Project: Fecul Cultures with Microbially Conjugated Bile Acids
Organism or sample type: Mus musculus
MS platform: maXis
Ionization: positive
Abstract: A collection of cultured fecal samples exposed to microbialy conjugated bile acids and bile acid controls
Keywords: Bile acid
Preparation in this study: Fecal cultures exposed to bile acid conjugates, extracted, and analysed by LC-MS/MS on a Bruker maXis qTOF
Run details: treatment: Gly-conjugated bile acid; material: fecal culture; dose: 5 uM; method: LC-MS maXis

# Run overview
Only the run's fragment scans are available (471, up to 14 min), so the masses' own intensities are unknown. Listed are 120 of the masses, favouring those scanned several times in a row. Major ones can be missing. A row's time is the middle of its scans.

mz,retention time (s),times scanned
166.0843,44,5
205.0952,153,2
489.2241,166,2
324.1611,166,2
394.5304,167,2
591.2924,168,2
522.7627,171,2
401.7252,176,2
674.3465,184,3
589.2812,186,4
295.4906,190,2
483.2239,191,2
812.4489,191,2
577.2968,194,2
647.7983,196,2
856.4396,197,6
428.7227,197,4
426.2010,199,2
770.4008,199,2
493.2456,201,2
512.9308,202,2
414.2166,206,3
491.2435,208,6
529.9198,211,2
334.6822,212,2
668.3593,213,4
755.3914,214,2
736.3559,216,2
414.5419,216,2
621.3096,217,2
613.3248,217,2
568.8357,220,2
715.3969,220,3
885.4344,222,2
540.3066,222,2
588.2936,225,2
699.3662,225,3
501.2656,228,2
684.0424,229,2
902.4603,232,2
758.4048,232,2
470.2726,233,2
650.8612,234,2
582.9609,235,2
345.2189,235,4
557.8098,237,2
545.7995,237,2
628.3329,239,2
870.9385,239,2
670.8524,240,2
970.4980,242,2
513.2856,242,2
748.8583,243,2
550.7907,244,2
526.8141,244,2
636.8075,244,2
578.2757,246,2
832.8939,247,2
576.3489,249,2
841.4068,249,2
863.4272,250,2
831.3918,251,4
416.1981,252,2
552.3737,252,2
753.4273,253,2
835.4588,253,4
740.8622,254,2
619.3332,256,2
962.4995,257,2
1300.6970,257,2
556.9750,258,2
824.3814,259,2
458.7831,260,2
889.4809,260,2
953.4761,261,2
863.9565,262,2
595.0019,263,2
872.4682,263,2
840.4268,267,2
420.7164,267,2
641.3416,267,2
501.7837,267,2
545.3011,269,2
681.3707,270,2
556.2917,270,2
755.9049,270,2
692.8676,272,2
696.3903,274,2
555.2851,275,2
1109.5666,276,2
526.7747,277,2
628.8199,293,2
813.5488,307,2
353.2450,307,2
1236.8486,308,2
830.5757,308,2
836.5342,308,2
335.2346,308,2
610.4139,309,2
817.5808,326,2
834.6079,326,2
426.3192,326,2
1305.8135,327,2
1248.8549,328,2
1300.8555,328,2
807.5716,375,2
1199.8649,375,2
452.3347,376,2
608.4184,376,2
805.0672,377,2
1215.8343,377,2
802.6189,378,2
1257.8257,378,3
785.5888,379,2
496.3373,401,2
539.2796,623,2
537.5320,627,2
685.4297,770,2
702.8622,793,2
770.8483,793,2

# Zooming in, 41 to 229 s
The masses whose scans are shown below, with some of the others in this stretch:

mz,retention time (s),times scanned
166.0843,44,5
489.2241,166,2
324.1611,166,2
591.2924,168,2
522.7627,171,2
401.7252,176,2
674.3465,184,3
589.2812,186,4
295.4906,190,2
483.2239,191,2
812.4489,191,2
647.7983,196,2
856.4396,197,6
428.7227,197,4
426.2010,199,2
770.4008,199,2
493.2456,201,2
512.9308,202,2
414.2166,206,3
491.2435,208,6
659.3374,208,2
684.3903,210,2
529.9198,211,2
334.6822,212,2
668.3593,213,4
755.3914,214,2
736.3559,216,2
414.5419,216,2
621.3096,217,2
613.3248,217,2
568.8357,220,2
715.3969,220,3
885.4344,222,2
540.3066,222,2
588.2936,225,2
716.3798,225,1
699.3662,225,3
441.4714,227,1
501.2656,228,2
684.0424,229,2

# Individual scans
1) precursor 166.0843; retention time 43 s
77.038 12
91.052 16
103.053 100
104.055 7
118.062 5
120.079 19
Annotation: [M+H]+ of C9H11NO2. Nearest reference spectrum Phenylalanine, C(=O)(O)C(N)Cc1ccccc1; the fit is partial, so an isomer is as likely.
Assigned peaks:
- 77.038 C6H5+ (C3H7NO2 lost)
- 91.052 C7H7+ (C2H5NO2 lost)
- 103.053 C8H7+ (CH5NO2 lost)
- 120.079 C8H10N+ (CH2O2 lost)

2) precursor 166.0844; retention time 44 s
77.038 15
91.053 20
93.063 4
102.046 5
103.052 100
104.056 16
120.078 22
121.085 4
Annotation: Level 3: C9H11NO2 | [M+H]+ | Phenylalanine or isomer | NC(Cc1ccccc1)C(=O)O.
Assigned peaks:
- 77.038 C6H5+ (C3H7NO2 lost)
- 91.053 C7H7+ (C2H5NO2 lost)
- 103.052 C8H7+ (CH5NO2 lost)

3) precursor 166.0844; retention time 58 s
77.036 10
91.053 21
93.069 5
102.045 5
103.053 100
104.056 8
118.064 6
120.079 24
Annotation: Phenylalanine, C9H11NO2, [M+H]+, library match (level 2). SMILES NC(Cc1ccccc1)C(=O)O.
Assigned peaks:
- 91.053 C7H7+ benzyl/tropylium
- 93.069 C7H9+ from *Cc1ccccc1
- 103.053 C8H7+ (CH5NO2 lost)
- 118.064 C8H8N+ (CH4O2 lost)
- 120.079 C8H10N+ phenylalanine immonium

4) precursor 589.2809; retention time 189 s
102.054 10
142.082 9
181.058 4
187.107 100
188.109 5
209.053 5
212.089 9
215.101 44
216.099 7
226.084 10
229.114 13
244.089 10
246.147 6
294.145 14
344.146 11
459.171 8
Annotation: Ion C24H41N6O11+, likely [M+H]+ of C24H40N6O11; structure open. (p = 0.95).
Candidates for C24H40N6O11 [M+H]+, with the chance of each:
- CC(C)CC(NC(=O)C(CC(N)=O)NC(=O)C(CCC(=O)O)NC(=O)C(NC(=O)C(N)CC(=O)O)C(C)C)C(=O)O (in silico): 0.07
- CCC(C)C(NC(=O)C(CC(N)=O)NC(=O)C(CCC(=O)O)NC(=O)C(NC(=O)C(N)CC(=O)O)C(C)C)C(=O)O (in silico): 0.04
- other: 0.89
Assigned peaks:
- 102.054 C4H8NO2+
- 181.058 C8H9N2O3+
- 187.107 C8H15N2O3+
- 212.089 C10H14NO4+
- 216.099 C13H14NO2+
- 226.084 C14H12NO2+
- 229.114 C5H17N4O6+
- 244.089 C9H14N3O5+
- 246.147 C15H20NO2+
- 294.145 C19H20NO2+

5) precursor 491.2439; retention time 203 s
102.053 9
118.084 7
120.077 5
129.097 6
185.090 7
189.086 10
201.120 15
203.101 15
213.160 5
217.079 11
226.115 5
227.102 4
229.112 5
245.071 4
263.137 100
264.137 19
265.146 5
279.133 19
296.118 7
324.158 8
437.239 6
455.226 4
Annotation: Ion C24H35N4O7+, likely [M+H]+ of C24H34N4O7; structure open. (p = 0.92).
Candidates for C24H34N4O7 [M+H]+, with the chance of each:
- CCC(C)C(NC(=O)C(N)CC(=O)O)C(=O)N1CCCC1C(=O)NC(Cc1ccccc1)C(=O)O: 0.20
- CC(C)C(NC(=O)C(N)CCC(=O)O)C(=O)N1CCCC1C(=O)NC(Cc1ccccc1)C(=O)O (in silico): 0.08
- other: 0.72
Assigned peaks:
- 185.090 C8H13N2O3+
- 189.086 C7H13N2O4+
- 201.120 C9H17N2O3+
- 203.101 C8H15N2O4+
- 213.160 C16H21+
- 217.079 C8H13N2O5+
- 226.115 C10H16N3O3+
- 227.102 C10H15N2O4+
- 229.112 C5H17N4O6+
- 263.137 C14H19N2O3+
- 264.137 C18H18NO+
- 265.146 C9H21N4O5+
- 279.133 C14H19N2O4+
- 324.158 C20H22NO3+
- 455.226 C24H31N4O5+ (2 H2O lost)

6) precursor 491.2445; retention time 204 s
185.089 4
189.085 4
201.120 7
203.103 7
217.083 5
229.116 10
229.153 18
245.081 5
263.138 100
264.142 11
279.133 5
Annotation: Ion C24H35N4O7+, likely [M+H]+ of C24H34N4O7; structure open. (p = 0.91).
Candidates for C24H34N4O7 [M+H]+, with the chance of each:
- CCC(C)C(NC(=O)C(N)CC(=O)O)C(=O)N1CCCC1C(=O)NC(Cc1ccccc1)C(=O)O: 0.20
- CC(C)C(NC(=O)C(N)CCC(=O)O)C(=O)N1CCCC1C(=O)NC(Cc1ccccc1)C(=O)O (in silico): 0.08
- other: 0.72
Assigned peaks:
- 185.089 C8H13N2O3+
- 189.085 C7H13N2O4+
- 201.120 C9H17N2O3+
- 217.083 C13H13O3+
- 229.116 C10H17N2O4+
- 229.153 C11H21N2O3+
- 245.081 C15H9N4+
- 263.138 C14H19N2O3+
- 279.133 C14H19N2O4+

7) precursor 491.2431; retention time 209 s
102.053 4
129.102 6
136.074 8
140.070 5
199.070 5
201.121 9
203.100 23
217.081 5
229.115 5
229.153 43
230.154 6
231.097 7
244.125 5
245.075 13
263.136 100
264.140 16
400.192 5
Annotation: Ion C24H35N4O7+, likely [M+H]+ of C24H34N4O7; structure open. (p = 0.81).
Candidates for C24H34N4O7 [M+H]+, with the chance of each:
- CC(C)C(NC(=O)C(N)CCC(=O)O)C(=O)N1CCCC1C(=O)NC(Cc1ccccc1)C(=O)O (in silico): 0.11
- CCC(C)C(NC(=O)C(N)CC(=O)O)C(=O)N1CCCC1C(=O)NC(Cc1ccccc1)C(=O)O: 0.10
- other: 0.79
Assigned peaks:
- 102.053 C4H8NO2+
- 129.102 C6H13N2O+
- 136.074 C8H10NO+
- 140.070 C7H10NO2+
- 199.070 C8H11N2O4+
- 201.121 C9H17N2O3+
- 203.100 C8H15N2O4+
- 217.081 C8H13N2O5+
- 229.115 C10H17N2O4+
- 229.153 C11H21N2O3+
- 244.125 C10H18N3O4+
- 245.075 C9H13N2O6+
- 263.136 C14H19N2O3+

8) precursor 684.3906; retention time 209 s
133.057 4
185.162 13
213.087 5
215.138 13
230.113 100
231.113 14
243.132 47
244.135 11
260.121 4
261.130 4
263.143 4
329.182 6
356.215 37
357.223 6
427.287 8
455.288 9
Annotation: Ion C31H54N7O10+, likely [M+H]+ of C31H53N7O10; structure open. (p = 0.91). Class: Carboxylic acids and derivatives.
Assigned peaks:
- 185.162 C10H21N2O+
- 213.087 C10H9N6+
- 215.138 C10H19N2O3+
- 231.113 C18H15+
- 263.143 C8H19N6O4+
- 329.182 C19H25N2O3+

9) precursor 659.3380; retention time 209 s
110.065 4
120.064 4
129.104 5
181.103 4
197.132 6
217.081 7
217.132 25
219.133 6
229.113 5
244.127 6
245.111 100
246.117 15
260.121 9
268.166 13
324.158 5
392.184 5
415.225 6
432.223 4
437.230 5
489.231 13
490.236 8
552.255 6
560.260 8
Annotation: [M+H]+ of C32H46N6O9; probably CC(NC(=O)C(N)C(C)C)C(=O)N1CCCC1C(=O)NC(Cc1ccccc1)C(=O)N1CCCC1C(=O)NC(CCC(=O)O)C(=O)O or a near isomer. (p = 0.75).
Assigned peaks:
- 120.064 C4H10NO3+
- 217.132 C13H17N2O+
- 229.113 C5H17N4O6+
- 244.127 C10H18N3O4+
- 260.121 C10H18N3O5+
- 268.166 C18H22NO+
- 324.158 C20H22NO3+
- 392.184 C24H26NO4+
- 490.236 C26H36NO8+

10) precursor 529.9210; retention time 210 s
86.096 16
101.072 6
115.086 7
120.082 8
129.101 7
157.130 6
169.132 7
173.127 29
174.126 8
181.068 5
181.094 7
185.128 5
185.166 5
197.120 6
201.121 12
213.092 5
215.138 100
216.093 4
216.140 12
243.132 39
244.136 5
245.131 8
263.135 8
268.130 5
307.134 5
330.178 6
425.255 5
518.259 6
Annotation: Fragments with one fitting formula: 174.126 C12H16N+, 115.086 C5H11N2O+, 86.096 C5H12N+. No confident formula. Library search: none.

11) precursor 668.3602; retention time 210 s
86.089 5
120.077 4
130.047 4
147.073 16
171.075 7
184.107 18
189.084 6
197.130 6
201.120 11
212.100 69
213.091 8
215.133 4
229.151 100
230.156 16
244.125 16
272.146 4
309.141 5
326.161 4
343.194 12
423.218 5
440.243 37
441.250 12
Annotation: Ion C30H50N7O10+, likely [M+H]+ of C30H49N7O10; structure open. (p = 0.94). Class: Peptidomimetics.
Assigned peaks:
- 171.075 C7H11N2O3+
- 184.107 C8H14N3O2+
- 197.130 C15H17+
- 212.100 C9H14N3O3+

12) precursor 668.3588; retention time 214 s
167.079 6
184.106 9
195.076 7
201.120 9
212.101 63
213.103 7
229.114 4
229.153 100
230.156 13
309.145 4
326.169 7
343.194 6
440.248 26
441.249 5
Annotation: Ion C30H50N7O10+, likely [M+H]+ of C30H49N7O10; structure open. (p = 1.00). Class: Peptidomimetics.
Assigned peaks:
- 184.106 C8H14N3O2+
- 201.120 C9H17N2O3+
- 212.101 C9H14N3O3+
- 229.153 C11H21N2O3+

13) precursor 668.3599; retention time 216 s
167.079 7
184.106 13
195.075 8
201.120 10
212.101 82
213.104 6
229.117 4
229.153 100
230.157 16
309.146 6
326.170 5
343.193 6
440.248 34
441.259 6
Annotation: Ion C30H50N7O10+, likely [M+H]+ of C30H49N7O10; structure open. (p = 0.98).
Assigned peaks:
- 167.079 C8H11N2O2+
- 184.106 C8H14N3O2+
- 195.075 C9H11N2O3+
- 212.101 C9H14N3O3+
- 229.153 C11H21N2O3+

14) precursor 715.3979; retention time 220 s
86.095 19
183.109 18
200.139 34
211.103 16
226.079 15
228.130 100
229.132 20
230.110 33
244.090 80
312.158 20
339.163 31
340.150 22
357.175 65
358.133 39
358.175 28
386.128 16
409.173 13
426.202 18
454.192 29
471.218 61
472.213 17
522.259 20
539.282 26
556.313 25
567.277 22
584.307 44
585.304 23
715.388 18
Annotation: Ion C31H55N8O11+, likely [M+H]+ of C31H54N8O11; structure open. (p = 0.96).
Assigned peaks:
- 86.095 C5H12N+
- 244.090 C9H14N3O5+
- 409.173 C12H25N8O8+
- 454.192 C19H28N5O8+
- 715.388 precursor

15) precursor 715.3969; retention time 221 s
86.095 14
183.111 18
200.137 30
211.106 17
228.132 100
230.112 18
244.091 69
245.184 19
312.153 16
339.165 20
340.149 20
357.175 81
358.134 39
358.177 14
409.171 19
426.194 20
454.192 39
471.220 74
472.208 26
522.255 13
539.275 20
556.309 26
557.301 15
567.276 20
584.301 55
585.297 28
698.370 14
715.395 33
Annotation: Ion C31H55N8O11+, likely [M+H]+ of C31H54N8O11; structure open. (p = 0.98).
Assigned peaks:
- 86.095 C5H12N+
- 183.111 C9H15N2O2+
- 200.137 C9H18N3O2+
- 211.106 C10H15N2O3+
- 228.132 C10H18N3O3+
- 245.184 C12H25N2O3+
- 454.192 C19H28N5O8+
- 471.220 C23H35O10+
- 698.370 C31H52N7O11+ (NH3 lost)
- 715.395 precursor

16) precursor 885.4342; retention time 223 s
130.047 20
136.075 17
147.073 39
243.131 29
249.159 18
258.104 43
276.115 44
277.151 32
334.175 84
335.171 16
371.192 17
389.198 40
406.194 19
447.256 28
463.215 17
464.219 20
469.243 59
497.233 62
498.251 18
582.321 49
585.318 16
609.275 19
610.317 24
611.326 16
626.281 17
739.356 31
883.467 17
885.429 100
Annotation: Tentative composition C42H61N8O13+. Another ion of the same compound would help confirm this. (p = 0.54).
Assigned peaks:
- 136.075 C8H10NO+
- 249.159 C14H21N2O2+
- 885.429 precursor

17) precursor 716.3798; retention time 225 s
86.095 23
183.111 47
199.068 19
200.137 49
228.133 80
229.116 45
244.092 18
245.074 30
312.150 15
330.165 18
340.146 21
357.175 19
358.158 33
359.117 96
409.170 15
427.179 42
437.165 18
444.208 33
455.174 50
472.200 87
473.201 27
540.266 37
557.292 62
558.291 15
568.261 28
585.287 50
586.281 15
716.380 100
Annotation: Ion C31H54N7O12+, likely [M+H]+ of C31H53N7O12; structure open. (p = 0.80).
Assigned peaks:
- 86.095 C5H12N+
- 183.111 C9H15N2O2+
- 200.137 C9H18N3O2+
- 228.133 C10H18N3O3+
- 437.165 C19H25N4O8+
- 455.174 C19H27N4O9+
- 472.200 C19H30N5O9+
- 540.266 C29H38N3O7+
- 716.380 precursor

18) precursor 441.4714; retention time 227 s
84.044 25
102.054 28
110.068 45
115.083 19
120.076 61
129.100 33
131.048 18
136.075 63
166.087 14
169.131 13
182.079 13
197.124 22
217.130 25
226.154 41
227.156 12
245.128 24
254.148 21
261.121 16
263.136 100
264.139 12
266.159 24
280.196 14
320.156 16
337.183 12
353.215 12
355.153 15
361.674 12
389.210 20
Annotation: Fragments with one fitting formula: 102.054 C4H8NO2+, 84.044 C4H6NO+. No confident formula. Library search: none.

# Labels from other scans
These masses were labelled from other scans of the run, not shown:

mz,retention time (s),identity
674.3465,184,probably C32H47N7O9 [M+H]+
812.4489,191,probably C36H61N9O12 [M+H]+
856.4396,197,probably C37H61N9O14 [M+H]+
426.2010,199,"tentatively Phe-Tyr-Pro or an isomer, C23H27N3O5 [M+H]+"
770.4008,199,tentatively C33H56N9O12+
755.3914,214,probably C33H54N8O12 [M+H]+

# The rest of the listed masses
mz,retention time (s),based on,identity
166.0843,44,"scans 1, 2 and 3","putatively Phenylalanine, C9H11NO2 [M+H]+"
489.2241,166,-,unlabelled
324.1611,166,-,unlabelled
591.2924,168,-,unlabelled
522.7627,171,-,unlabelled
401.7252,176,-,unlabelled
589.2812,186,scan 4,probably C24H40N6O11 [M+H]+
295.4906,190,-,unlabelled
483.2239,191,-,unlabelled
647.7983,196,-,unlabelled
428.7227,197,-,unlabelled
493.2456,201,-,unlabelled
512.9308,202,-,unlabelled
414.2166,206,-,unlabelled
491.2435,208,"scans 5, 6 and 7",probably C24H34N4O7 [M+H]+
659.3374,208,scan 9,"likely CC(NC(=O)C(N)C(C)C)C(=O)N1CCCC1C(=O)NC(Cc1ccccc1)C(=O)N1CCCC1C(=O)NC(CCC(=O)O)C(=O)O or an isomer, C32H46N6O9 [M+H]+"
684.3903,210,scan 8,probably C31H53N7O10 [M+H]+
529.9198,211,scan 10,unlabelled
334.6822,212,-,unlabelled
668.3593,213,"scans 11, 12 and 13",probably C30H49N7O10 [M+H]+
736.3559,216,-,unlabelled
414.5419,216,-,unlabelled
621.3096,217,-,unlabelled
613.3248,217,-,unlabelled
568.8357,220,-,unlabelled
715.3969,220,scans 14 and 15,probably C31H54N8O11 [M+H]+
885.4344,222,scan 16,tentatively C42H61N8O13+
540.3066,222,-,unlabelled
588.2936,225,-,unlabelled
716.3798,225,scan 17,probably C31H53N7O12 [M+H]+
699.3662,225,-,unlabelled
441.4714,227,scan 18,unlabelled
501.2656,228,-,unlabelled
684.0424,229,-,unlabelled